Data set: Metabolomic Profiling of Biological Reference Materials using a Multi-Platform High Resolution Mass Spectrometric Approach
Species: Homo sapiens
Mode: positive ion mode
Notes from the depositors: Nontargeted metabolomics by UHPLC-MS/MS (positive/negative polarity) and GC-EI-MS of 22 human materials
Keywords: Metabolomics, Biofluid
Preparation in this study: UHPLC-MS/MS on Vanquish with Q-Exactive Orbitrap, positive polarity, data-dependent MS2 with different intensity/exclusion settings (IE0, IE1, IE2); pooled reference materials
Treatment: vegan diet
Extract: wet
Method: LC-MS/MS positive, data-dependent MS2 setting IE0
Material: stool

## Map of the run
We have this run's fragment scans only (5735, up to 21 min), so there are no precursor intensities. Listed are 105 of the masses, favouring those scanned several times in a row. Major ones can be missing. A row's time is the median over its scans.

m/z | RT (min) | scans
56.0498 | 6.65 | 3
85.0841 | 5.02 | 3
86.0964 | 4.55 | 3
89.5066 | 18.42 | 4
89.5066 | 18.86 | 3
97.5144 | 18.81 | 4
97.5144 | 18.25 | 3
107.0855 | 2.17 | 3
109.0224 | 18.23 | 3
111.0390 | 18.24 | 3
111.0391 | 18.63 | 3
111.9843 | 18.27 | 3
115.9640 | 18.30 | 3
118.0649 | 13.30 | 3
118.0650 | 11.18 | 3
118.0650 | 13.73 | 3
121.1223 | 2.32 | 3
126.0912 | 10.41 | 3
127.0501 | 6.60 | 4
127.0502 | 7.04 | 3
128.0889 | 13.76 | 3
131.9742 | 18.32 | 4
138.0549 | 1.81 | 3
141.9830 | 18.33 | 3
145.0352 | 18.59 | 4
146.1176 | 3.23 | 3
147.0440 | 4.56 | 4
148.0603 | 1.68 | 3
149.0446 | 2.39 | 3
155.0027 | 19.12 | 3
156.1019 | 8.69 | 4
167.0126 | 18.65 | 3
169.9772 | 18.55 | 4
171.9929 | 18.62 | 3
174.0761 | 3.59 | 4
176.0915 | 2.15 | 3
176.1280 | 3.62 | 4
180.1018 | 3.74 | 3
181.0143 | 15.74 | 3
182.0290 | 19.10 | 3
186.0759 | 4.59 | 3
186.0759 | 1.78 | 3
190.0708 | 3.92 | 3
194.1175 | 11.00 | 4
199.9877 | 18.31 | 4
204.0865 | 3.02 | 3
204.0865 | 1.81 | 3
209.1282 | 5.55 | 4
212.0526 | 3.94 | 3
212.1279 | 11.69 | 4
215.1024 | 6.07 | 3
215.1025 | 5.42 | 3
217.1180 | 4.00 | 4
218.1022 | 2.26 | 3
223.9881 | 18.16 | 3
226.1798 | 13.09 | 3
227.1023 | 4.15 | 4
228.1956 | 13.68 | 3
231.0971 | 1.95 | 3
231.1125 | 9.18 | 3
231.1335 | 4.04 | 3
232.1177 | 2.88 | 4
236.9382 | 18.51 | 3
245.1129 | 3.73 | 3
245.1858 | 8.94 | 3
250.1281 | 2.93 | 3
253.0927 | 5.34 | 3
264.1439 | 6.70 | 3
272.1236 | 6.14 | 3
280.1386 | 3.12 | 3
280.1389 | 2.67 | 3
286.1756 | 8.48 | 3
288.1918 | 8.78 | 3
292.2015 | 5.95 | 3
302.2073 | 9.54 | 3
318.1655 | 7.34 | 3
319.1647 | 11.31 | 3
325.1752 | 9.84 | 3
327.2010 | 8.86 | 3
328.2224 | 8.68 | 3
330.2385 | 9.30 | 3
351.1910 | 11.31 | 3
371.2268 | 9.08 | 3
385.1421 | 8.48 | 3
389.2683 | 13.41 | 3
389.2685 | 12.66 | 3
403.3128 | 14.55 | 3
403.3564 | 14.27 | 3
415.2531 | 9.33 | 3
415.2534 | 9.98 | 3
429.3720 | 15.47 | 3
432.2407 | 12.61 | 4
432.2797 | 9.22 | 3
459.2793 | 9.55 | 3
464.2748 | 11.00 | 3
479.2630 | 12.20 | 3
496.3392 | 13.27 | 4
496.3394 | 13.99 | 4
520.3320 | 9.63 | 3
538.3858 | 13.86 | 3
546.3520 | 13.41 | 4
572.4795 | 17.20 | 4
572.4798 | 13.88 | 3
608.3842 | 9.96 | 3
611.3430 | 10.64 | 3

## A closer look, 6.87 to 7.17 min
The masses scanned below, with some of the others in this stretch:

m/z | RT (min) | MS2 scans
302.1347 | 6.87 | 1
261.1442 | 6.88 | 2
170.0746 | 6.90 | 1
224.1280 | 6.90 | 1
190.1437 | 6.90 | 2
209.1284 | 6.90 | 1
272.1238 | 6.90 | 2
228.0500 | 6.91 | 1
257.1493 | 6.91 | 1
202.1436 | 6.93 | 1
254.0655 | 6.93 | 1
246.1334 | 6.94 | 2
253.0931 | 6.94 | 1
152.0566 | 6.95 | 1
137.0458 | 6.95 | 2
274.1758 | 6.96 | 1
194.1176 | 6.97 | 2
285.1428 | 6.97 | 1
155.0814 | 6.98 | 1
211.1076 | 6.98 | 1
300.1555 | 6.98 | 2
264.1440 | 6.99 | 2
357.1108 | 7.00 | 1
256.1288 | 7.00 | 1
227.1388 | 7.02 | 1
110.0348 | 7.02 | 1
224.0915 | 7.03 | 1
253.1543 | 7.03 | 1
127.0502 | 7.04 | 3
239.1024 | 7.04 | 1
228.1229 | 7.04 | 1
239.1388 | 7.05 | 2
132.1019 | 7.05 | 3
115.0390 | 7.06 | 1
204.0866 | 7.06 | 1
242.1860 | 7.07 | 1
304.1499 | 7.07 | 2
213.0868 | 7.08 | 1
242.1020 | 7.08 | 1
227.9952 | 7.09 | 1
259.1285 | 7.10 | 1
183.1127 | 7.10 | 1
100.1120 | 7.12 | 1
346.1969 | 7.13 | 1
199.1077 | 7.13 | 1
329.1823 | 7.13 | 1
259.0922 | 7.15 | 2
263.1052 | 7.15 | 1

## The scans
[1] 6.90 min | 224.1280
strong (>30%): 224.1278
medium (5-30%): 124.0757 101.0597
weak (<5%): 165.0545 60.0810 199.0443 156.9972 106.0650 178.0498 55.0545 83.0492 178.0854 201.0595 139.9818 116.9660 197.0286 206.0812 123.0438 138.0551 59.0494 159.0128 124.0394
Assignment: Ion formula C12H18NO3+; adduct and structure open. Confidence 1.00.
Assigned peaks: m/z 55.0545 C4H7+ loss of C8H11NO3 | m/z 60.0810 C3H10N+ loss of C9H8O3 | m/z 83.0492 C5H7O+ loss of C7H11NO2 | m/z 101.0597 C5H9O2+ loss of C7H9NO | m/z 106.0650 C7H8N+ loss of C5H10O3 | m/z 123.0438 C7H7O2+ loss of C5H11NO | m/z 124.0757 C7H10NO+ loss of C5H8O2 | m/z 165.0545 C9H9O3+ loss of C3H9N | m/z 178.0854 C10H12NO2+ loss of C2H6O | m/z 224.1278 C12H18NO3+ (precursor)

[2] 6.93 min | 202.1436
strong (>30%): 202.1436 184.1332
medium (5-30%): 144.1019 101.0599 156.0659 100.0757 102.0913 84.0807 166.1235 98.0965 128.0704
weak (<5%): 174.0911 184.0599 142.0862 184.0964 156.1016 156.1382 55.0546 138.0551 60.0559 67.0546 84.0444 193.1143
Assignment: Ion C10H20NO3+, likely [M+H]+ of C10H19NO3; structure open. Confidence 0.79.
Chance of each structure for C10H19NO3 [M+H]+: CC(=O)CC(C)NC(C(=O)O)C(C)C (0.31) | CC(=O)CC(C)NCCCCC(=O)O (in silico) (0.03) | not listed (0.66)
Assigned peaks: m/z 55.0546 C4H7+ loss of C6H13NO3 | m/z 67.0546 C5H7+ loss of C5H13NO3 | m/z 84.0444 C4H6NO+ loss of C6H14O2 | m/z 84.0807 C5H10N+ loss of C5H10O3 | m/z 98.0965 C6H12N+ loss of C4H8O3 | m/z 100.0757 C5H10NO+ loss of C5H10O2 | m/z 101.0599 C5H9O2+ loss of C5H11NO | m/z 102.0913 C5H12NO+ loss of C5H8O2 | m/z 128.0704 C6H10NO2+ loss of C4H10O | m/z 142.0862 C7H12NO2+ loss of C3H8O | m/z 144.1019 C7H14NO2+ loss of C3H6O | m/z 156.1016 C8H14NO2+ loss of C2H6O | m/z 156.1382 C9H18NO+ loss of CH2O2 | m/z 166.1235 C10H16NO+ loss of 2 H2O | m/z 184.1332 C10H18NO2+ loss of H2O | m/z 202.1436 C10H20NO3+ (precursor)

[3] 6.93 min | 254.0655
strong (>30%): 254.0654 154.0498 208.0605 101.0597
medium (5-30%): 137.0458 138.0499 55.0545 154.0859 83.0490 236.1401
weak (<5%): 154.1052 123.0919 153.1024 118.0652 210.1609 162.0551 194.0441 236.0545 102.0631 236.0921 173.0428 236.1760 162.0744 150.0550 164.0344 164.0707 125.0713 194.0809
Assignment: Ion C11H12NO6+, likely [M+H]+ of C11H11NO6; structure open. Confidence 0.79.
Chance of each structure for C11H11NO6 [M+H]+: 2-[bis(carboxymethyl)amino]benzoic acid, O=C(O)CN(CC(=O)O)c1ccccc1C(=O)O (0.14) | not listed (0.86)
Assigned peaks: m/z 55.0545 C4H7+ loss of C7H5NO6 | m/z 83.0490 C5H7O+ loss of C6H5NO5 | m/z 101.0597 C5H9O2+ loss of C6H3NO4 | m/z 118.0652 C8H8N+ loss of C3H4O6 | m/z 154.0498 C7H8NO3+ loss of C4H4O3 | m/z 154.0859 C8H12NO2+ loss of C3O4 | m/z 162.0551 C9H8NO2+ loss of C2H4O4 | m/z 194.0441 C9H8NO4+ loss of C2H4O2 | m/z 208.0605 C10H10NO4+ loss of CH2O2 | m/z 236.0545 C11H10NO5+ loss of H2O | m/z 254.0654 C11H12NO6+ (precursor)

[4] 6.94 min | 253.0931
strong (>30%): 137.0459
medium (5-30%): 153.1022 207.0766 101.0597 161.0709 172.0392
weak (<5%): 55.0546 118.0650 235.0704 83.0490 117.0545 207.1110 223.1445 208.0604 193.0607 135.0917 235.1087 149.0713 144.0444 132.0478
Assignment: Ion C10H13N4O4+, likely [M+H]+ of C10H12N4O4; structure open. Confidence 1.00.
Chance of each structure for C10H12N4O4 [M+H]+: Deoxyinosine, O=c1[nH]cnc2c1ncn2C1CC(O)C(CO)O1 (0.17) | not listed (0.83)
Assigned peaks: m/z 55.0546 C4H7+ loss of C6H6N4O4 | m/z 101.0597 C5H9O2+ loss of C5H4N4O2 | m/z 137.0459 C5H5N4O+ loss of C5H8O3 | m/z 153.1022 C8H13N2O+ loss of C2N2O3 | m/z 161.0709 C9H9N2O+ loss of CH4N2O3

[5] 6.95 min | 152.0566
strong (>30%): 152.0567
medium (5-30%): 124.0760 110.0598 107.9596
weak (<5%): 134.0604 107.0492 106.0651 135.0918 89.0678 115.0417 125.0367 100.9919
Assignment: Ion formula C5H6N5O+; adduct and structure open. This scan alone may not settle the call.

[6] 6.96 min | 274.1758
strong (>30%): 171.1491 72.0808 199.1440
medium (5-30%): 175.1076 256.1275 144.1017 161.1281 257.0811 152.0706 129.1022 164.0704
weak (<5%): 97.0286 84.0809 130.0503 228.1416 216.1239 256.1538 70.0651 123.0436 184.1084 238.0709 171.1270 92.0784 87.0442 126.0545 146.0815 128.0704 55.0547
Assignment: [M+H]+ of C12H23N3O4; a weak lead is Val-Val-Gly, CC(C)C(N)C(=O)NC(C(=O)NCC(=O)O)C(C)C or something close to it. Confidence 0.55.
Assigned peaks: m/z 72.0808 C4H10N+ | m/z 97.0286 C5H5O2+ loss of C7H19N3O2 | m/z 129.1022 C6H13N2O+ loss of C6H11NO3 | m/z 144.1017 C7H14NO2+ loss of C5H10N2O2 | m/z 161.1281 C7H17N2O2+ loss of C5H7NO2 | m/z 164.0704 C9H10NO2+ | m/z 171.1491 C9H19N2O+ loss of C3H5NO3 | m/z 175.1076 C7H15N2O3+ loss of C5H9NO | m/z 199.1440 C10H19N2O2+ loss of C2H5NO2

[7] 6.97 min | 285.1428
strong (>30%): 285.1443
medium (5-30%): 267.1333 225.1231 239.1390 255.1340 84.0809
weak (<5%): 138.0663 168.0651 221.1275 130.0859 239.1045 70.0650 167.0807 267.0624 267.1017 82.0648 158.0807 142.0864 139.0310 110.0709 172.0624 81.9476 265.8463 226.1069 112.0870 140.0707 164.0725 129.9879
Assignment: Precursor loses H2O to 267.1333, CH2O2 + H2O to 221.1275. By mass alone: 158.0807 C7H12NO3+, 142.0864 C7H12NO2+, 140.0707 C7H10NO2+, 138.0663 C6H8N3O+, 130.0859 C6H12NO2+, 112.0870 C5H10N3+, 110.0709 C5H8N3+, 84.0809 C5H10N+, 82.0648 C5H8N+, 70.0650 C4H8N+. Possible markers: 84.0809 (lysine or pipecolate immonium). No confident formula. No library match.

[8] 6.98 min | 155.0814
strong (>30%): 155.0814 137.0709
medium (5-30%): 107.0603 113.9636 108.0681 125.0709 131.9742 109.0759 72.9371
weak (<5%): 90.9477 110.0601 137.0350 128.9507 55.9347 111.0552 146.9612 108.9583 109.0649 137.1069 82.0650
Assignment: Ion C7H11N2O2+, likely [M+H]+ of C7H10N2O2; structure open. Confidence 0.72.
Assigned peaks: m/z 107.0603 C6H7N2+ loss of CH4O2 | m/z 108.0681 C6H8N2+• | m/z 109.0759 C6H9N2+ loss of CH2O2 | m/z 110.0601 C6H8NO+ loss of CH3NO | m/z 125.0709 C6H9N2O+ loss of CH2O | m/z 137.0709 C7H9N2O+ loss of H2O | m/z 155.0814 C7H11N2O2+ (precursor)

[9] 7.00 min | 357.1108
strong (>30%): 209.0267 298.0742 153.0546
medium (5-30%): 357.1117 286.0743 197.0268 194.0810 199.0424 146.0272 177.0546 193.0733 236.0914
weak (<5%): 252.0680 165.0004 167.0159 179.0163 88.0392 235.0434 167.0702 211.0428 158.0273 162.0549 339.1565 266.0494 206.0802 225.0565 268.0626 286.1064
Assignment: Likely calcium adduct ion: CaC9H25N4O6S+. Confidence 0.52.

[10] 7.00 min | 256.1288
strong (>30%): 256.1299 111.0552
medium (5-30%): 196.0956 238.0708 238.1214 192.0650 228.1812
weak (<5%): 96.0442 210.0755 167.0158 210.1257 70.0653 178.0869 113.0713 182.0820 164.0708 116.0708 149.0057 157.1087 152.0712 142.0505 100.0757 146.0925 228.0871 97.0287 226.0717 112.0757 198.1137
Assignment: Ion C11H18N3O4+, likely [M+H]+ of C11H17N3O4; structure open. Confidence 0.84.
Assigned peaks: m/z 70.0653 C4H8N+ loss of C7H10N2O4 | m/z 96.0442 C5H6NO+ loss of C6H12N2O3 | m/z 111.0552 C5H7N2O+ loss of C6H11NO3 | m/z 113.0713 C5H9N2O+ loss of C6H9NO3 | m/z 116.0708 C5H10NO2+ loss of C6H8N2O2 | m/z 152.0712 C8H10NO2+ loss of C3H8N2O2 | m/z 164.0708 C9H10NO2+ loss of C2H8N2O2 | m/z 178.0869 C10H12NO2+ loss of CH6N2O2 | m/z 182.0820 C9H12NO3+ loss of C2H6N2O | m/z 192.0650 C10H10NO3+ | m/z 210.0755 C10H12NO4+ loss of CH6N2 | m/z 256.1299 C11H18N3O4+ (precursor)

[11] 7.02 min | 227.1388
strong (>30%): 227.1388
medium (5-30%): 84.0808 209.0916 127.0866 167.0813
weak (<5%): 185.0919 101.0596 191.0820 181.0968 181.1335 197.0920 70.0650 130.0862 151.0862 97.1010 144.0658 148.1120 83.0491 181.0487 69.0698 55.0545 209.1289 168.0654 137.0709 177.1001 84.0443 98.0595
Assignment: Ion C11H19N2O3+, likely [M+H]+ of C11H18N2O3; structure open. Confidence 0.70. Class: Carboxylic acids and derivatives.
Assigned peaks: m/z 70.0650 C4H8N+ loss of C7H11NO3 | m/z 84.0808 C5H10N+ loss of C6H9NO3 | m/z 101.0596 C5H9O2+ loss of C6H10N2O | m/z 127.0866 C6H11N2O+ loss of C5H8O2 | m/z 167.0813 C8H11N2O2+ loss of C3H8O | m/z 181.0968 C9H13N2O2+ loss of C2H6O | m/z 181.1335 C10H17N2O+ loss of CH2O2 | m/z 185.0919 C8H13N2O3+ loss of C3H6 | m/z 197.0920 C9H13N2O3+ loss of C2H6 | m/z 227.1388 C11H19N2O3+ (precursor)

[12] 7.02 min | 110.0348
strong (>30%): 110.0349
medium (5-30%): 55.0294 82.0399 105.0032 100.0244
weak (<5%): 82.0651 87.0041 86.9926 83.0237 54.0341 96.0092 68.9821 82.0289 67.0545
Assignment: Best ion formula, uncertain: C4H4N3O+. This scan alone may not settle the call.

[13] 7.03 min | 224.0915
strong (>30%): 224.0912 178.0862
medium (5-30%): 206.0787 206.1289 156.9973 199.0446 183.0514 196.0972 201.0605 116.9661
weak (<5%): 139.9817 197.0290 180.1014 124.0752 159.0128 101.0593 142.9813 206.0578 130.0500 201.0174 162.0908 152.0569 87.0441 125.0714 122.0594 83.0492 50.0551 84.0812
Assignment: Ion C11H14NO4+, likely [M+H]+ of C11H13NO4; structure open.

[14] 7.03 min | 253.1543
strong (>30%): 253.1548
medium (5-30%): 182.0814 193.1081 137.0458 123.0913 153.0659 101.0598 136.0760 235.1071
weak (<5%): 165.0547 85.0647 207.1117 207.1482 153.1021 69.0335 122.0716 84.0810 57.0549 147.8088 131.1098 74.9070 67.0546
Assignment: Ion formula C13H21N2O3+; adduct and structure open. This scan alone may not settle the call. Confidence 0.97.
Assigned peaks: m/z 67.0546 C5H7+ loss of C8H14N2O3 | m/z 69.0335 C4H5O+ loss of C9H16N2O2 | m/z 84.0810 C5H10N+ loss of C8H11NO3 | m/z 85.0647 C5H9O+ loss of C8H12N2O2 | m/z 101.0598 C5H9O2+ loss of C8H12N2O | m/z 122.0716 C8H10O+• | m/z 123.0913 C7H11N2+ loss of C6H10O3 | m/z 136.0760 C8H10NO+ loss of C5H11NO2 | m/z 153.0659 C7H9N2O2+ loss of C6H12O | m/z 153.1021 C8H13N2O+ loss of C5H8O2 | m/z 165.0547 C9H9O3+ loss of C4H12N2 | m/z 182.0814 C9H12NO3+ loss of C4H9N | m/z 207.1482 C12H19N2O+ loss of CH2O2 | m/z 253.1548 C13H21N2O3+ (precursor)

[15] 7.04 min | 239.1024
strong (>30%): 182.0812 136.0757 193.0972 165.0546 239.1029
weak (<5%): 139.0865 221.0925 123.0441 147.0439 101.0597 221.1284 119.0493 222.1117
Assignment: Appears at about the same time as scan 10, and together they fit one molecule, C11H17N3O4, as [M+H]+ there and [M+H-NH3]+ here. From this scan alone: [M+H]+ of Gly-Tyr (C11H14N2O4); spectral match. NCC(O)=NC(Cc1ccc(O)cc1)C(=O)O.
Assigned peaks: m/z 119.0493 C8H7O+ loss of C3H8N2O3 | m/z 123.0441 C7H7O2+ loss of C4H8N2O2 | m/z 136.0757 C8H10NO+ tyrosine immonium | m/z 147.0439 C9H7O2+ loss of C2H8N2O2 | m/z 165.0546 C9H9O3+ (*C(Cc1ccc(O)cc1)C(=O)O) | m/z 182.0812 C9H12NO3+ loss of C2H3NO | m/z 193.0972 C10H13N2O2+ loss of CH2O2 | m/z 239.1029 C11H15N2O4+ (precursor)

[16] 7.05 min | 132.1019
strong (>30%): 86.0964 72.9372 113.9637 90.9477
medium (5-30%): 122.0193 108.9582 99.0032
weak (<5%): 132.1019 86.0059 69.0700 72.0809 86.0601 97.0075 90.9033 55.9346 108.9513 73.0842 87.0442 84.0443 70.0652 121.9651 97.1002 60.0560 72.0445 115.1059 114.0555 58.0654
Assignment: [M+H]+ of C6H13NO2; a weak lead is Leucine, CC(C)CC(N)C(=O)O or something close to it. Some main peaks are unassigned, so the spectrum may be mixed.

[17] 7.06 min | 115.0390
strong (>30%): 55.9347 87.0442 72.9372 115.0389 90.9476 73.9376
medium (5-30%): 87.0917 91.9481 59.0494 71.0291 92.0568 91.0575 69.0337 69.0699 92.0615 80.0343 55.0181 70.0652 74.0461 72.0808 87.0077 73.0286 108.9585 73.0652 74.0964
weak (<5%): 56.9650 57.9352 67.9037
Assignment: Ion formula C5H7O3+; adduct and structure open. This scan alone may not settle the call. Some main peaks are unassigned, so the spectrum may be mixed.

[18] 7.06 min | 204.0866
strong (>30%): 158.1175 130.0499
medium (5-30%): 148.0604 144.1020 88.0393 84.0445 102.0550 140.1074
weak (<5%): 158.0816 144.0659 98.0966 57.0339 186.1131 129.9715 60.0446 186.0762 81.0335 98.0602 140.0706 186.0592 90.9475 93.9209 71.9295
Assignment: Ion formula C8H14NO5+; adduct and structure open. Confidence 1.00.
Assigned peaks: m/z 84.0445 C4H6NO+ loss of C4H8O4 | m/z 88.0393 C3H6NO2+ loss of C5H8O3 | m/z 102.0550 C4H8NO2+ loss of C4H6O3 | m/z 130.0499 C5H8NO3+ loss of C3H6O2 | m/z 144.0659 C6H10NO3+ loss of C2H4O2 | m/z 148.0604 C5H10NO4+ loss of C3H4O | m/z 158.0816 C7H12NO3+ loss of CH2O2

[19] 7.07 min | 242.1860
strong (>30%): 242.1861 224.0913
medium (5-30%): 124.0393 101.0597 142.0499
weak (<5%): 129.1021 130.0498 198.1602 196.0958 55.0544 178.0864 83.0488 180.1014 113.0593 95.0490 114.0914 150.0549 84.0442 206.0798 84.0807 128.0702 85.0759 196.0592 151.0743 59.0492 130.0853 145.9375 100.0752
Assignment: Best ion formula, uncertain: C12H24N3O2+. This ion alone may not settle the call.

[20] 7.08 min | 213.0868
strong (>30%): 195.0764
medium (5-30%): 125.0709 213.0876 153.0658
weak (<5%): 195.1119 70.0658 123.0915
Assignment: [M+H]+ of C9H12N2O4; a weak lead is O=C(O)CC1NC(=O)C2CCCN2C1=O or something close to it. Confidence 0.57.
Assigned peaks: m/z 125.0709 C6H9N2O+ loss of C3H4O3 | m/z 153.0658 C7H9N2O2+ loss of C2H4O2 | m/z 195.0764 C9H11N2O3+ loss of H2O | m/z 213.0876 C9H13N2O4+ (precursor)

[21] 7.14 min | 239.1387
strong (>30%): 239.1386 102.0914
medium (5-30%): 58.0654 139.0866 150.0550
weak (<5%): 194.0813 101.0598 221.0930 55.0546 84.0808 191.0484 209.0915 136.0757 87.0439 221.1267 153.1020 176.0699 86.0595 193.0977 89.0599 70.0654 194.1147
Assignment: Best ion formula, uncertain: C12H19N2O3+. This ion alone may not settle the call. Confidence 0.83.
Assigned peaks: m/z 58.0654 C3H8N+ loss of C9H11NO3 | m/z 101.0598 C5H9O2+ loss of C7H10N2O | m/z 102.0914 C5H12NO+ loss of C7H7NO2 | m/z 139.0866 C7H11N2O+ loss of C5H8O2 | m/z 150.0550 C8H8NO2+ loss of C4H11NO | m/z 194.0813 C10H12NO3+ loss of C2H7N | m/z 239.1386 C12H19N2O3+ (precursor)

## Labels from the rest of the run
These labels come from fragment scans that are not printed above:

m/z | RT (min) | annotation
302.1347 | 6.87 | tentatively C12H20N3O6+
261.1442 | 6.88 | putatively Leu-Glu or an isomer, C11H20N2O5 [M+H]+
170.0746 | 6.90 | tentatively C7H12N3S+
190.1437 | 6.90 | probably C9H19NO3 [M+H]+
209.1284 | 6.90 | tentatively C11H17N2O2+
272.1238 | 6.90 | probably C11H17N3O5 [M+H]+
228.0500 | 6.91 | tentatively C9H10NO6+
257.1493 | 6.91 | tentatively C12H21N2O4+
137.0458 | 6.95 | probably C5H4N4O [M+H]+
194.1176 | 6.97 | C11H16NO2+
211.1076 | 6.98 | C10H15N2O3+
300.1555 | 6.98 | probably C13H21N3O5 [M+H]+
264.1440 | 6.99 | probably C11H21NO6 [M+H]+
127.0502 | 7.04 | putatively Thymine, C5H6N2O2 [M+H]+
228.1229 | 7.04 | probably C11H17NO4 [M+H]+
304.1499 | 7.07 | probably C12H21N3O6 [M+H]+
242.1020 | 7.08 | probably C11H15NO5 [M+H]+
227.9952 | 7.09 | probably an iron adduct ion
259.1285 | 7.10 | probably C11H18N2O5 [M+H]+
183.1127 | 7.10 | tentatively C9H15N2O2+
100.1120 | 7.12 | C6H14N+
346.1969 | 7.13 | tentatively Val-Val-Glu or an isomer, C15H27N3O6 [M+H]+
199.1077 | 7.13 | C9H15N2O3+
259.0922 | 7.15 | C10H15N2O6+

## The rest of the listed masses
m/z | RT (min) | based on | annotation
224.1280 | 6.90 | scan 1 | C12H18NO3+
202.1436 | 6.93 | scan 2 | probably C10H19NO3 [M+H]+
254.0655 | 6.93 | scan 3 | probably C11H11NO6 [M+H]+
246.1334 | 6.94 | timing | probably [M+H-H2O]+ of the molecule that gives 264.1440 (C11H21NO6)
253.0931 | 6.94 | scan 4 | probably C10H12N4O4 [M+H]+
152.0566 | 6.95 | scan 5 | probably C5H6N5O+
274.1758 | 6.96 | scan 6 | tentatively Val-Val-Gly or an isomer, C12H23N3O4 [M+H]+
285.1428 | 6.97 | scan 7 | unassigned
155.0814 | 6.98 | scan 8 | probably C7H10N2O2 [M+H]+
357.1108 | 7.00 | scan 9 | probably a calcium adduct ion
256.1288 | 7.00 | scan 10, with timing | probably [M+NH4]+ of the molecule that gives 239.1024 (putatively Gly-Tyr)
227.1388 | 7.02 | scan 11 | probably C11H18N2O3 [M+H]+
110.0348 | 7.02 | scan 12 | tentatively C4H4N3O+
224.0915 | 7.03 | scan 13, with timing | probably [M+H-H2O]+ of the molecule that gives 242.1020 (C11H15NO5)
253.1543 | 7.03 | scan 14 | probably C13H21N2O3+
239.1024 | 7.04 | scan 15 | putatively Gly-Tyr, C11H14N2O4 [M+H]+
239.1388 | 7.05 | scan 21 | tentatively C12H19N2O3+
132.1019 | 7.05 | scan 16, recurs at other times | tentatively Leucine or an isomer, C6H13NO2 [M+H]+ (the spectrum may be mixed) (perhaps background, or a peak's tail)
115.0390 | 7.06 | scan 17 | probably C5H7O3+ (the spectrum may be mixed)
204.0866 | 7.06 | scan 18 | C8H14NO5+
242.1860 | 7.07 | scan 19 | tentatively C12H24N3O2+
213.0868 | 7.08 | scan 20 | tentatively O=C(O)CC1NC(=O)C2CCCN2C1=O or an isomer, C9H12N2O4 [M+H]+
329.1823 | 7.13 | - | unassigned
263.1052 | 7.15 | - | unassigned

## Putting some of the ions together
- At 6.99 min, 2 masses probably come from one molecule, C11H21NO6: 264.1440 [M+H]+ and 246.1334 [M+H-H2O]+.
- At 7.04 min, 2 masses probably come from one molecule, putatively Gly-Tyr (C11H14N2O4): 239.1024 [M+H]+ and 256.1288 [M+NH4]+.
- At 7.08 min, 2 masses probably come from one molecule, C11H15NO5: 242.1020 [M+H]+ and 224.0915 [M+H-H2O]+.